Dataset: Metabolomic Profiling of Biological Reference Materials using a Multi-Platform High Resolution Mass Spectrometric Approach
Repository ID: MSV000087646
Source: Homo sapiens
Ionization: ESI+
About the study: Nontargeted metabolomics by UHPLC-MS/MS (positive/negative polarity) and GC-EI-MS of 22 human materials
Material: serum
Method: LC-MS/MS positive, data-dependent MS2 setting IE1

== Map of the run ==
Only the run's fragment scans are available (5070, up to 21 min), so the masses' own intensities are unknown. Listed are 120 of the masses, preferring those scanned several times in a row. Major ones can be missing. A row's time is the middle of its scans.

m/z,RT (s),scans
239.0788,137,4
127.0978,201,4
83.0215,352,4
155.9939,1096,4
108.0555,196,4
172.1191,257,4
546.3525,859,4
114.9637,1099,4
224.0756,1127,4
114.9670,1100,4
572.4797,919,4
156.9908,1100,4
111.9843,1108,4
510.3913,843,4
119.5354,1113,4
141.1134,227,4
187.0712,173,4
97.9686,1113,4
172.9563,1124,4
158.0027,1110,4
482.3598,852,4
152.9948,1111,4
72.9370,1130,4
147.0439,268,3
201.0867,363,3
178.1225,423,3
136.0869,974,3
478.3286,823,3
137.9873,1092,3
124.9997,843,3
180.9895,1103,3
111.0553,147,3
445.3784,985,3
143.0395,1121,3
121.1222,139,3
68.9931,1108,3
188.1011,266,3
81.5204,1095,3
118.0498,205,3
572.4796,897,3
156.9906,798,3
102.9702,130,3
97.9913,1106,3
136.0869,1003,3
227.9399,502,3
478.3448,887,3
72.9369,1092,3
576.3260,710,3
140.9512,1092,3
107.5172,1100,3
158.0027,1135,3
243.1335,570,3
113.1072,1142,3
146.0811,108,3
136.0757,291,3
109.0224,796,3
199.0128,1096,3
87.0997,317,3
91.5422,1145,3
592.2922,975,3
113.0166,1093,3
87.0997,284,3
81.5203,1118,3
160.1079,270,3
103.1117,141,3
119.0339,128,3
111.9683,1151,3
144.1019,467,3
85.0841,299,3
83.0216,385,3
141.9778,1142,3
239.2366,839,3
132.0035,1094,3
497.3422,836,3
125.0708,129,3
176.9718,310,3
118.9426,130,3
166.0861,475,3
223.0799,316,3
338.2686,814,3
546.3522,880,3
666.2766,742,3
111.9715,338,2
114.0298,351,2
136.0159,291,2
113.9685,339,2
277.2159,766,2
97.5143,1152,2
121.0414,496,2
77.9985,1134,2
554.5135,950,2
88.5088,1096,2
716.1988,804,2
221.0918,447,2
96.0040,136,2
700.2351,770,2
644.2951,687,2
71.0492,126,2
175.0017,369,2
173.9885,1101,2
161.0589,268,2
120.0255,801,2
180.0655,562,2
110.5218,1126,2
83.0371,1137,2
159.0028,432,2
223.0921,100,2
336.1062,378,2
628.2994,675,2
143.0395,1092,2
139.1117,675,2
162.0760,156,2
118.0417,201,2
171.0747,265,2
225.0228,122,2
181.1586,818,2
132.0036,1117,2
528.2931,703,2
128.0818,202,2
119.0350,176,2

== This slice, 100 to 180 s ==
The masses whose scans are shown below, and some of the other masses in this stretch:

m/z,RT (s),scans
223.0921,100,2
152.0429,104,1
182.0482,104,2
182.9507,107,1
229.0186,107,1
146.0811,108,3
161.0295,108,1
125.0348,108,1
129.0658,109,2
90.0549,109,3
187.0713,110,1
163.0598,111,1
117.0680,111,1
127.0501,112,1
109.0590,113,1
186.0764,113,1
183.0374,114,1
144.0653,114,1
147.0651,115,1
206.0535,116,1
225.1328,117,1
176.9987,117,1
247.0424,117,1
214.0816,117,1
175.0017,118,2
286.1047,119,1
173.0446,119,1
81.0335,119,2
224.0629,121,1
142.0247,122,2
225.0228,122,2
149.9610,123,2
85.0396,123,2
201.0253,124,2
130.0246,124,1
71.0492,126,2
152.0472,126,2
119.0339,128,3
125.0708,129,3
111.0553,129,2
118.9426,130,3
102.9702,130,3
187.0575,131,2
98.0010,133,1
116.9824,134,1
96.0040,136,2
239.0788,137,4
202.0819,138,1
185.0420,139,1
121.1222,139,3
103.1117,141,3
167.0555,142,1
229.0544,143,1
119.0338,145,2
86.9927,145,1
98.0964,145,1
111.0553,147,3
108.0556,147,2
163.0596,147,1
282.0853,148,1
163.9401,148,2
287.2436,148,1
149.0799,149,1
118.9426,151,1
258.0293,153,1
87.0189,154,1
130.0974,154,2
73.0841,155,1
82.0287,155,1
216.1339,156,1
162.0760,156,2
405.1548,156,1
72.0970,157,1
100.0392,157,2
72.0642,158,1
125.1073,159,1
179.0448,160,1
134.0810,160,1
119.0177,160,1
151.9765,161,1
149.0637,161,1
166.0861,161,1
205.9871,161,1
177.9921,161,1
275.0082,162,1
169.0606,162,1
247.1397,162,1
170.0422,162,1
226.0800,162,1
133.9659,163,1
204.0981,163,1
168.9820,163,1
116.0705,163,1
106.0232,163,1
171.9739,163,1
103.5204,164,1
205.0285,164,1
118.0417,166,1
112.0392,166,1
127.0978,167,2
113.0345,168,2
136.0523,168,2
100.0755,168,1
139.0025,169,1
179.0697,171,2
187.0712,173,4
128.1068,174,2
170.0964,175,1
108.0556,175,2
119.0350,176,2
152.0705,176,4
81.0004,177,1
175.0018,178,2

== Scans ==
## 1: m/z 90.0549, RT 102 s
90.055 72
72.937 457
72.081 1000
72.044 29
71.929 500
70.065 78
Tentative composition C3H8NO2+. Much of the strong signal is not assigned to this ion.

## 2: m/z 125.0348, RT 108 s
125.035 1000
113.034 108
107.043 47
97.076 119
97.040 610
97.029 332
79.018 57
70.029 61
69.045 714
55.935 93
Assigned product ions: 97.040 C4H5N2O+, 70.029 C3H4NO+, 69.045 C3H5N2+. Likely formula C5H4N2O2 ([M+H]+, ion C5H5N2O2+). Estimated probability 0.86.

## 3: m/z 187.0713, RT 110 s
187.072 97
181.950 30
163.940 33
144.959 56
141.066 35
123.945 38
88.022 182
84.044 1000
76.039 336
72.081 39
Likely formula C7H10N2O4 ([M+H]+, ion C7H11N2O4+). A better scan would help confirm this. Estimated probability 0.89.
Chance of each structure for C7H10N2O4 [M+H]+: 2,3-dihydroxy-3-(1-methylimidazol-4-yl)propanoic acid, Cn1cnc(C(O)C(O)C(=O)O)c1 (6%); Pyroglutamylglycine, O=C(O)CNC(=O)C1CCC(O)=N1 (4%); none of these (90%)

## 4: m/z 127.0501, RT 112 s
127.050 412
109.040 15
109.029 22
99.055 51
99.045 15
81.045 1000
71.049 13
Assigned ions: 99.055 C4H7N2O+, 81.045 C4H5N2+. Likely formula C5H6N2O2 ([M+H]+, ion C5H7N2O2+). Estimated probability 1.00.
Chance of each structure for C5H6N2O2 [M+H]+: 4-imidazoleacetic acid, O=C(O)Cc1cnc[nH]1 (38%); 4,5-dihydropyrimidine-4-carboxylic acid, O=C(O)C1CC=NC=N1 (7%); none of these (55%)

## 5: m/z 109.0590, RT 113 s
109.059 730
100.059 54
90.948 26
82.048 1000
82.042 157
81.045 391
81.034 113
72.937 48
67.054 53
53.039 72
Composition C5H6N3+; not identified further. The selected precursor is its M+1 isotope peak.

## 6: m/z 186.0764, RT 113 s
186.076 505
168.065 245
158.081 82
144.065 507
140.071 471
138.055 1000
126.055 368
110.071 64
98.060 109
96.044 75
Tentative composition C8H12NO4+. A better scan would help confirm this. Estimated probability 0.74.

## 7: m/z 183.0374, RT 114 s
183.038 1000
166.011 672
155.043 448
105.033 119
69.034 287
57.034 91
Fragments: 166.011 C5H5NNaO4+, 155.043 C4H8N2NaO3+, 69.034 C4H5O+, 57.034 C3H5O+. Likely formula C5H8N2O4 ([M+Na]+, ion C5H8N2NaO4+). Estimated probability 0.97. Likely class: Carboxylic acids and derivatives.
Chance of each structure for C5H8N2O4 [M+Na]+: 4-amino-2-formamido-4-oxobutanoic acid, NC(=O)CC(NC=O)C(=O)O (41%); 4-amino-3-formamido-4-oxobutanoic acid, NC(=O)C(CC(=O)O)NC=O (9%); none of these (50%)

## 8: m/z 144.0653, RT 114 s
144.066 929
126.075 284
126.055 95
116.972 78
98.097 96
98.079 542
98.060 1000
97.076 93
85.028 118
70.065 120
Composition C6H10NO3+; not identified further. Estimated probability 1.00. Likely class: Carboxylic acids and derivatives.

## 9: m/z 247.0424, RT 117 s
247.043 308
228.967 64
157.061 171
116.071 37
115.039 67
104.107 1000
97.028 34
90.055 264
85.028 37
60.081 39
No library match. Formula: undetermined. Fragments with one fitting formula: 115.039 C5H7O3+.

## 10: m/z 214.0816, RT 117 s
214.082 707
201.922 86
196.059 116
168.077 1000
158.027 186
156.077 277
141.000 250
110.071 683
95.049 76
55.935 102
Assigned product ions: 168.077 C7H10N3O2+, 156.077 C6H10N3O2+, 110.071 C5H8N3+, 95.049 C6H7O+. Likely formula C8H11N3O4 ([M+H]+, ion C8H12N3O4+). Estimated probability 0.75.
Chance of each structure for C8H11N3O4 [M+H]+: 3-(1H-imidazol-5-yl)-2-(methoxycarbonylamino)propanoic acid, COC(=O)NC(Cc1cnc[nH]1)C(=O)O (17%); O=C(CO)NC(Cc1cnc[nH]1)C(=O)O (in silico) (11%); none of these (72%)

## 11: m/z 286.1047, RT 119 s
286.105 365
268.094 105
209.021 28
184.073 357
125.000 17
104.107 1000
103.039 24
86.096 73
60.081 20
Assigned ions: 268.094 C9H19NO6P+, 184.073 C5H15NO4P+, 104.107 C5H14NO+, 86.096 C5H12N+. Composition C9H21NO7P+; not identified further. Estimated probability 0.99. Likely class: Glycerophospholipids.
Chance of each structure: alpha-lysophosphatidylcholine, C[N+](C)(C)CCOP(=O)(O)OCC(CO)OC=O as [M+H]+ (23%); C[N+](C)(C)CCOP(=O)([O-])OCC(O)COC=O as [M+H]+ (in silico) (14%); none of these (63%)

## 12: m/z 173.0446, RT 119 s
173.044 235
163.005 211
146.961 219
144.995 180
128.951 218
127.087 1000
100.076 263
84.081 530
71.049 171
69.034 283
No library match. Formula: undetermined. Fragments with one fitting formula: 71.049 C4H7O+, 69.034 C4H5O+.

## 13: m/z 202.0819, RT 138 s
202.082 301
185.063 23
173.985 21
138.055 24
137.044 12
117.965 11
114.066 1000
Likely formula C7H11N3O4 ([M+H]+, ion C7H12N3O4+). Estimated probability 0.97.

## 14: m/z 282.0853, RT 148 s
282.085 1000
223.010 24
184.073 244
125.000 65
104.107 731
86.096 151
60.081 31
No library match. Formula: undetermined. Fragments with one fitting formula: 104.107 C5H14NO+, 86.096 C5H12N+. Commonly read as 104.107 (choline), though other structures fit.

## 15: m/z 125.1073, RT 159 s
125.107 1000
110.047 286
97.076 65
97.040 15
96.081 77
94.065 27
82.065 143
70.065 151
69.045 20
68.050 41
Peaks explained: 97.076 C5H9N2+, 96.081 C6H10N+, 82.065 C5H8N+, 70.065 C4H8N+. Composition C7H13N2+; not identified further. Estimated probability 1.00. Likely class: Azepanes.

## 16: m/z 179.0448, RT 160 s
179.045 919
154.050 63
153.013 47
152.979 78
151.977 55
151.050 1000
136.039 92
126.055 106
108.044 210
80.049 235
Fragments: 151.050 C7H7N2O2+, 136.039 C7H6NO2+, 108.044 C6H6NO+, 80.049 C5H6N+. Composition C8H7N2O3+; not identified further. Estimated probability 0.99.
Chance of each structure: 4-(2,4-dioxo-1H-pyrimidin-5-yl)but-3-enoic acid, O=C(O)CC=Cc1c[nH]c(=O)[nH]c1=O as [M+H-H2O]+ (15%); 3-(2,4-dioxo-1H-pyrimidin-5-yl)-2-methylprop-2-enoic acid, CC(=Cc1c[nH]c(=O)[nH]c1=O)C(=O)O as [M+H-H2O]+ (4%); 5-(2-furanylmethylidene)imidazolidine-2,4-dione, O=C1NC(=O)C(=Cc2ccco2)N1 as [M+H]+ (3%); none of these (78%)

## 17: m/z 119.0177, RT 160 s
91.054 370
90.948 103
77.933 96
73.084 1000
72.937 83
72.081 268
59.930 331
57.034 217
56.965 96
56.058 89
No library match. Formula: undetermined. Fragments with one fitting formula: 57.034 C3H5O+.

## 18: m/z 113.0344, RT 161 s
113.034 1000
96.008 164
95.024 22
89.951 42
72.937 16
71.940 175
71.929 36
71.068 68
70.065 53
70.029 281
Fragment formulas: 96.008 C4H2NO2+, 95.024 C4H3N2O+, 70.029 C3H4NO+. Likely formula C4H4N2O2 ([M+H]+, ion C4H5N2O2+). Estimated probability 0.97.
Chance of each structure for C4H4N2O2 [M+H]+: Uracil, O=c1cc[nH]c(=O)[nH]1 (49%); none of these (51%)

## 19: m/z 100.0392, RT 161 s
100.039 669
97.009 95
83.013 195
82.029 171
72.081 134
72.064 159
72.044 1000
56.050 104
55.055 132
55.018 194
Peaks explained: 83.013 C4H3O2+, 72.044 C3H6NO+, 55.018 C3H3O+. Likely formula C4H5NO2 ([M+H]+, ion C4H6NO2+). Estimated probability 0.92.
Chance of each structure for C4H5NO2 [M+H]+: Succinimide, O=C1CCC(=O)N1 (16%); 5-iminooxolan-2-one, N=C1CCC(=O)O1 (12%); none of these (72%)

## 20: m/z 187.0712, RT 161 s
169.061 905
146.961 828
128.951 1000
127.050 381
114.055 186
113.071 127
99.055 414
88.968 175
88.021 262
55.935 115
Likely formula C7H10N2O4 ([M+H]+, ion C7H11N2O4+).

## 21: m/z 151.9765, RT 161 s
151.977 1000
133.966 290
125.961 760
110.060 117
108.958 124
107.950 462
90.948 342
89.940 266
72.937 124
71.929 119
Reads as inorganic or metal-containing ion. Estimated probability 0.80.

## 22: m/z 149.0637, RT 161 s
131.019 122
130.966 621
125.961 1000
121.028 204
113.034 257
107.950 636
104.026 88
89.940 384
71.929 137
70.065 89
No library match. Formula: undetermined. Fragments with one fitting formula: 70.065 C4H8N+.

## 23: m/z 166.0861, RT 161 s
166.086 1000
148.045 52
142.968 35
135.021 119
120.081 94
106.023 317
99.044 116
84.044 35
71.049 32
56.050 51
Assigned ions: 120.081 C8H10N+, 99.044 C5H7O2+. Composition C9H12NO2+; not identified further.

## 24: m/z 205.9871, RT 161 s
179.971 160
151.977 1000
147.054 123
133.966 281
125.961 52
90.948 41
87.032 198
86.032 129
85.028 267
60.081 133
Reads as inorganic or metal-containing ion. Estimated probability 0.80.

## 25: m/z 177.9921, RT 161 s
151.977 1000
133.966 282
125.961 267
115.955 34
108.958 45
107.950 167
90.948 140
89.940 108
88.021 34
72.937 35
Reads as inorganic or metal-containing ion. Estimated probability 0.80.

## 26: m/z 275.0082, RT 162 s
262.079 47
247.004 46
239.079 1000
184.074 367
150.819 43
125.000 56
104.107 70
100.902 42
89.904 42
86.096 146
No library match. Formula: undetermined.

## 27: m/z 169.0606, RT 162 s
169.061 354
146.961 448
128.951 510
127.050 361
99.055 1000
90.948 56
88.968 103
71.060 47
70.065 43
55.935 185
Fragment formulas: 127.050 C5H7N2O2+, 99.055 C4H7N2O+, 71.060 C3H7N2+, 70.065 C4H8N+. Composition C7H9N2O3+; not identified further. Estimated probability 0.95.
Chance of each structure for C7H10N2O4 [M+H-H2O]+: aspartyl-alanyl-diketopiperazine, CC1NC(=O)C(CC(=O)O)NC1=O (49%); 2-(1-formyl-3-oxopiperazin-2-yl)acetic acid, O=CN1CCNC(=O)C1CC(=O)O (4%); none of these (47%)

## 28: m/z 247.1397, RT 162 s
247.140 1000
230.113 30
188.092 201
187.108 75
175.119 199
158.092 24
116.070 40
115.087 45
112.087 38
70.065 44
Fragments: 188.092 C8H14NO4+, 175.119 C6H15N4O2+. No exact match. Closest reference: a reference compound, CCC(=O)NC(CCCN=C(N)N)C(=O)O ([M+H]+ 231.1452), shifted by +15.9949 (+O). So [M+H]+ of C9H18N4O4. Suggests an extra oxygen (hydroxylated or oxidized form). The scaffold is a hypothesis.

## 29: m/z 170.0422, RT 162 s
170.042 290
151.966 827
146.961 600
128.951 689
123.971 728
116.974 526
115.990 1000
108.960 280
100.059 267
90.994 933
Composition C5H9NNaO4+; not identified further. Another ion of the same compound would help confirm this. Much of the strong signal is not assigned to this ion.

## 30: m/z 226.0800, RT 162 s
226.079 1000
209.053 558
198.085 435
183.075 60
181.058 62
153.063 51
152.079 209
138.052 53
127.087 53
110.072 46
Assigned product ions: 209.053 C7H10N2NaO4+, 198.085 C6H13N3NaO3+. Likely 5-(carbamoylamino)-2-formamidopentanoic acid, NC(=O)NCCCC(NC=O)C(=O)O (C7H13N3O4, [M+Na]+). Estimated probability 0.72. Likely class: Carboxylic acids and derivatives.
Chance of each structure for C7H13N3O4 [M+Na]+: 5-(carbamoylamino)-2-formamidopentanoic acid, NC(=O)NCCCC(NC=O)C(=O)O (72%); none of these (28%)

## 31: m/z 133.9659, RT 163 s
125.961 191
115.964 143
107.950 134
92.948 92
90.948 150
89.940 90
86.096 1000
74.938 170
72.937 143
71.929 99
Reads as inorganic or metal-containing ion. Estimated probability 0.80.

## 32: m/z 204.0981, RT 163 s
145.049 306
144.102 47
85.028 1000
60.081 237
Comes out with scan 30, and together they fit one molecule, C7H13N3O4, as [M+Na]+ there and [M+H]+ here. Tentatively 5-(carbamoylamino)-2-formamidopentanoic acid, NC(=O)NCCCC(NC=O)C(=O)O (C7H13N3O4, [M+H]+). Estimated probability 0.64. Likely class: Carboxylic acids and derivatives. Another ion of the same compound would help confirm this.

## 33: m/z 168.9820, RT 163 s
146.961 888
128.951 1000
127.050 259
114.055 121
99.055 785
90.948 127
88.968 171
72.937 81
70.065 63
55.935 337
Likely iron adduct ion: FeC5H7NO2+. Estimated probability 0.97.

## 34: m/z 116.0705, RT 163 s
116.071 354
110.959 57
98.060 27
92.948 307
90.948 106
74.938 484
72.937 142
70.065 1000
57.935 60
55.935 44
Composition C5H10NO2+; not identified further. Possibly formed in the source.

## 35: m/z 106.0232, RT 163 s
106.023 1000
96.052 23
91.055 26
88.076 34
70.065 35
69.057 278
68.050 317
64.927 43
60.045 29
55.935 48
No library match. Formula: undetermined.

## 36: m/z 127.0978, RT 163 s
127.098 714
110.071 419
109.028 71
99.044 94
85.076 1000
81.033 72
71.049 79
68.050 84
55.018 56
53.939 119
Fragments: 110.071 C5H8N3+, 85.076 C4H9N2+. Likely formula C5H10N4 ([M+H]+, ion C5H11N4+). Estimated probability 0.91.
Chance of each structure for C5H10N4 [M+H]+: 2-(3-cyanopropyl)guanidine, N#CCCCN=C(N)N (32%); N=C(N)N1CCCC1=N (in silico) (6%); 5-methyl-4,5-dihydropyrimidine-2,6-diamine, CC1CN=C(N)N=C1N (4%); none of these (58%)

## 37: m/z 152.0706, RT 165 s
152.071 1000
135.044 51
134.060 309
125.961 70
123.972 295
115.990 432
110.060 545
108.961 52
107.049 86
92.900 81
Fragment formulas: 135.044 C8H7O2+, 134.060 C8H8NO+, 110.060 C6H8NO+, 107.049 C7H7O+. Likely formula C8H9NO2 ([M+H]+, ion C8H10NO2+). Estimated probability 0.98.
Chance of each structure for C8H9NO2 [M+H]+: Acetaminophen, CC(=O)Nc1ccc(O)cc1 (22%); 1-(5-amino-2-hydroxyphenyl)ethanone, CC(=O)c1cc(N)ccc1O (11%); 1-(4-amino-2-hydroxyphenyl)ethanone, CC(=O)c1ccc(N)cc1O (5%); 1-(2-amino-3-hydroxyphenyl)ethanone, CC(=O)c1cccc(O)c1N (5%); none of these (57%)

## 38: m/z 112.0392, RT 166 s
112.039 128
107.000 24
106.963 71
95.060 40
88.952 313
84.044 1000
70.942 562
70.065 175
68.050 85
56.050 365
Assigned product ions: 84.044 C4H6NO+, 68.050 C4H6N+, 56.050 C3H6N+. Composition C5H6NO2+; not identified further. Estimated probability 0.99.
Chance of each structure: 5-hydroxy-1H-pyrrole-2-carbaldehyde, O=Cc1ccc(O)[nH]1 as [M+H]+ (10%); 3-hydroxy-1H-pyrrole-2-carbaldehyde, O=Cc1[nH]ccc1O as [M+H]+ (8%); Pyroglutamic acid, O=C1CCC(C(=O)O)N1 as [M+H-H2O]+ (6%); 5-imino-4-methylfuran-2-one, CC1=CC(=O)OC1=N as [M+H]+ (4%); none of these (72%)

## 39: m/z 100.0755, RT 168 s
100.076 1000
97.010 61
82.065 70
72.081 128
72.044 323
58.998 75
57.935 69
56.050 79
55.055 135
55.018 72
Assigned product ions: 72.081 C4H10N+, 72.044 C3H6NO+, 55.055 C4H7+. Composition C5H10NO+; not identified further. Estimated probability 1.00.

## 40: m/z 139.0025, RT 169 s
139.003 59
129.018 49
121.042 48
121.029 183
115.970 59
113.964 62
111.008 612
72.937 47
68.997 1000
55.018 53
Composition C6H3O4+; not identified further. Another ion of the same compound would help confirm this. Estimated probability 0.98.

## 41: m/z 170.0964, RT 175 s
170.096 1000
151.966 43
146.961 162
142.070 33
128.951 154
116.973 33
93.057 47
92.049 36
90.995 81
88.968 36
Composition C12H12N+; not identified further.

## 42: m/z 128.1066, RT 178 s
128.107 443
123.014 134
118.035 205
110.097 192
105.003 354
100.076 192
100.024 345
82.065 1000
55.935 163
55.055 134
Assigned ions: 110.097 C7H12N+, 100.076 C5H10NO+, 82.065 C5H8N+, 55.055 C4H7+. Composition C7H14NO+; not identified further. Estimated probability 0.99.
Chance of each structure for C7H13NO [M+H]+: 3-imino-5-methylhexan-2-one, CC(=O)C(=N)CC(C)C (11%); 1-(pyrrolidin-1-yl)propan-2-one, CC(=O)CN1CCCC1 (3%); none of these (86%)

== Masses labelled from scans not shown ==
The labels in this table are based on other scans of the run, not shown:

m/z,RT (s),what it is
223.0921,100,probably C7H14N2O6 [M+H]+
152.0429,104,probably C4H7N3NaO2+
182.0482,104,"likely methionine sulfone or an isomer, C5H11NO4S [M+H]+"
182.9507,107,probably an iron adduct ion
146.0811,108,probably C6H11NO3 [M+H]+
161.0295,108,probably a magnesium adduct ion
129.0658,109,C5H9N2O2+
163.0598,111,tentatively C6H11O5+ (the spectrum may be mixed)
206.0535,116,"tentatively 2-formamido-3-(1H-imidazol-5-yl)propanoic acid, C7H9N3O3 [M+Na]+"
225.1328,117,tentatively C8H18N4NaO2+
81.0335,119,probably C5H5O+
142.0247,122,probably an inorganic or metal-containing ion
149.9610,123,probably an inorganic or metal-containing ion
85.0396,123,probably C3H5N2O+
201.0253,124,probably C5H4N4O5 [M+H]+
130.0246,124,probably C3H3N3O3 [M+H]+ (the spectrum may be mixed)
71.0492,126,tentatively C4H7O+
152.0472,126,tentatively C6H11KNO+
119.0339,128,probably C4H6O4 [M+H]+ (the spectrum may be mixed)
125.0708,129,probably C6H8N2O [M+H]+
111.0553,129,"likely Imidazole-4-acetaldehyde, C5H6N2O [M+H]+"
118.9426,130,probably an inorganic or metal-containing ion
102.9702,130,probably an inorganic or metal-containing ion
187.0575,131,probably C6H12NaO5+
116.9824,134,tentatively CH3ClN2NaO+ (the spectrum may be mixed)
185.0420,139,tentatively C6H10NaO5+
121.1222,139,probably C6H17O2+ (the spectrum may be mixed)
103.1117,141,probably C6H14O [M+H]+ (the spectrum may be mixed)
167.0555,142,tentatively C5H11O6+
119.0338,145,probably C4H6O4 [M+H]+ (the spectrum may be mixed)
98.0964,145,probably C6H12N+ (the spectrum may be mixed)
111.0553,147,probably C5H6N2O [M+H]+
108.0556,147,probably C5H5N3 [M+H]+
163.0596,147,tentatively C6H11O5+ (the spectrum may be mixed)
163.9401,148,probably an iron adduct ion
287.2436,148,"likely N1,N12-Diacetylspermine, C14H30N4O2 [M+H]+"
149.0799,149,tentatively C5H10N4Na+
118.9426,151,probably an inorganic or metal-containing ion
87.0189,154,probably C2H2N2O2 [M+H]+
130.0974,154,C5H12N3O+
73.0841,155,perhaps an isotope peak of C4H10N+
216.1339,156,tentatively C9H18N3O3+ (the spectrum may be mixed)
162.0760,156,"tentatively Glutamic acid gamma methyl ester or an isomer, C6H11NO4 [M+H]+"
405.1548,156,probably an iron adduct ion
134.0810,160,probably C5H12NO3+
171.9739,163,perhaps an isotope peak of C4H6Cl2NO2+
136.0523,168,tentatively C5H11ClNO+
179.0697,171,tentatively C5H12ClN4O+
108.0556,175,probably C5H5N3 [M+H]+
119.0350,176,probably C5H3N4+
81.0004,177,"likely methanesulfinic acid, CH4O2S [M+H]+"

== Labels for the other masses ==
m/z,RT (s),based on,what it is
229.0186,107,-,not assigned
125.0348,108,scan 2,probably C5H4N2O2 [M+H]+
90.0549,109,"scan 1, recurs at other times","tentatively C3H8NO2+ (the spectrum may be mixed) (perhaps background, or a peak's tail)"
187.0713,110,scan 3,probably C7H10N2O4 [M+H]+
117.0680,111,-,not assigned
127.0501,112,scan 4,probably C5H6N2O2 [M+H]+
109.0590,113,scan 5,perhaps an isotope peak of C5H6N3+
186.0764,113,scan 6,tentatively C8H12NO4+
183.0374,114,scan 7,probably C5H8N2O4 [M+Na]+
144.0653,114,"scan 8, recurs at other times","C6H10NO3+ (perhaps background, or a peak's tail)"
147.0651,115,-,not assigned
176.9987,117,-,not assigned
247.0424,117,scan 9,not assigned
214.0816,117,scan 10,probably C8H11N3O4 [M+H]+
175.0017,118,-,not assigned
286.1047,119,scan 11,C9H21NO7P+
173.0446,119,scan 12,not assigned
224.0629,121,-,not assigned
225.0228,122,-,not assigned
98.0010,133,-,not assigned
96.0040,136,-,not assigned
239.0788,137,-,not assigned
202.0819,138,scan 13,probably C7H11N3O4 [M+H]+
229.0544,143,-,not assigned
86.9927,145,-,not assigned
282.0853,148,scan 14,not assigned
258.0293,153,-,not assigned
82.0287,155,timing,probably [M+H-H2O]+ of the molecule that gives 100.0392 (C4H5NO2)
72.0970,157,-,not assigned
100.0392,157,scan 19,probably C4H5NO2 [M+H]+
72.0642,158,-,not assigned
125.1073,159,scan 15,C7H13N2+
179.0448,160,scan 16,C8H7N2O3+
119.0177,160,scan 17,not assigned
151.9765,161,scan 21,probably an inorganic or metal-containing ion
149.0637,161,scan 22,not assigned
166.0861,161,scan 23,probably C9H12NO2+
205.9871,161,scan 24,probably an inorganic or metal-containing ion
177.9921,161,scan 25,probably an inorganic or metal-containing ion
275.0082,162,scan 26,not assigned
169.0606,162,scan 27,C7H9N2O3+
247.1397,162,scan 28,probably C9H18N4O4 [M+H]+
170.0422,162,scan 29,probably C5H9NNaO4+ (the spectrum may be mixed)
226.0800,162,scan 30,"likely 5-(carbamoylamino)-2-formamidopentanoic acid, C7H13N3O4 [M+Na]+"
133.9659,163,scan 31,probably an inorganic or metal-containing ion
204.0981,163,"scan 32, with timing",probably [M+H]+ of the molecule that gives 226.0800 (likely 5-(carbamoylamino)-2-formamidopentanoic acid)
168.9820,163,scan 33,probably an iron adduct ion
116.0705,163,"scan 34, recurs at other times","probably C5H10NO2+ (perhaps background, or a peak's tail)"
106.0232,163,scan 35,not assigned
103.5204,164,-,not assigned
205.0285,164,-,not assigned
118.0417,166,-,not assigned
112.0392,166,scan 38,C5H6NO2+
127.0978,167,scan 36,probably C5H10N4 [M+H]+
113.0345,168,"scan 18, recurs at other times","probably C4H4N2O2 [M+H]+ (perhaps background, or a peak's tail)"
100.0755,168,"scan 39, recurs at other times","C5H10NO+ (perhaps background, or a peak's tail)"
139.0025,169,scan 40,probably C6H3O4+
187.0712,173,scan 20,probably C7H10N2O4 [M+H]+
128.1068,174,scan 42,C7H14NO+
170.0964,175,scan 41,probably C12H12N+
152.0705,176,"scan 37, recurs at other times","probably C8H9NO2 [M+H]+ (perhaps background, or a peak's tail)"
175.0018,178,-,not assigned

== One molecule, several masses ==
- At 157 s, 2 masses probably come from one molecule, C4H5NO2: 100.0392 [M+H]+ and 82.0287 [M+H-H2O]+.
- At 162 s, 2 masses probably come from one molecule, likely 5-(carbamoylamino)-2-formamidopentanoic acid (C7H13N3O4): 226.0800 [M+Na]+ and 204.0981 [M+H]+.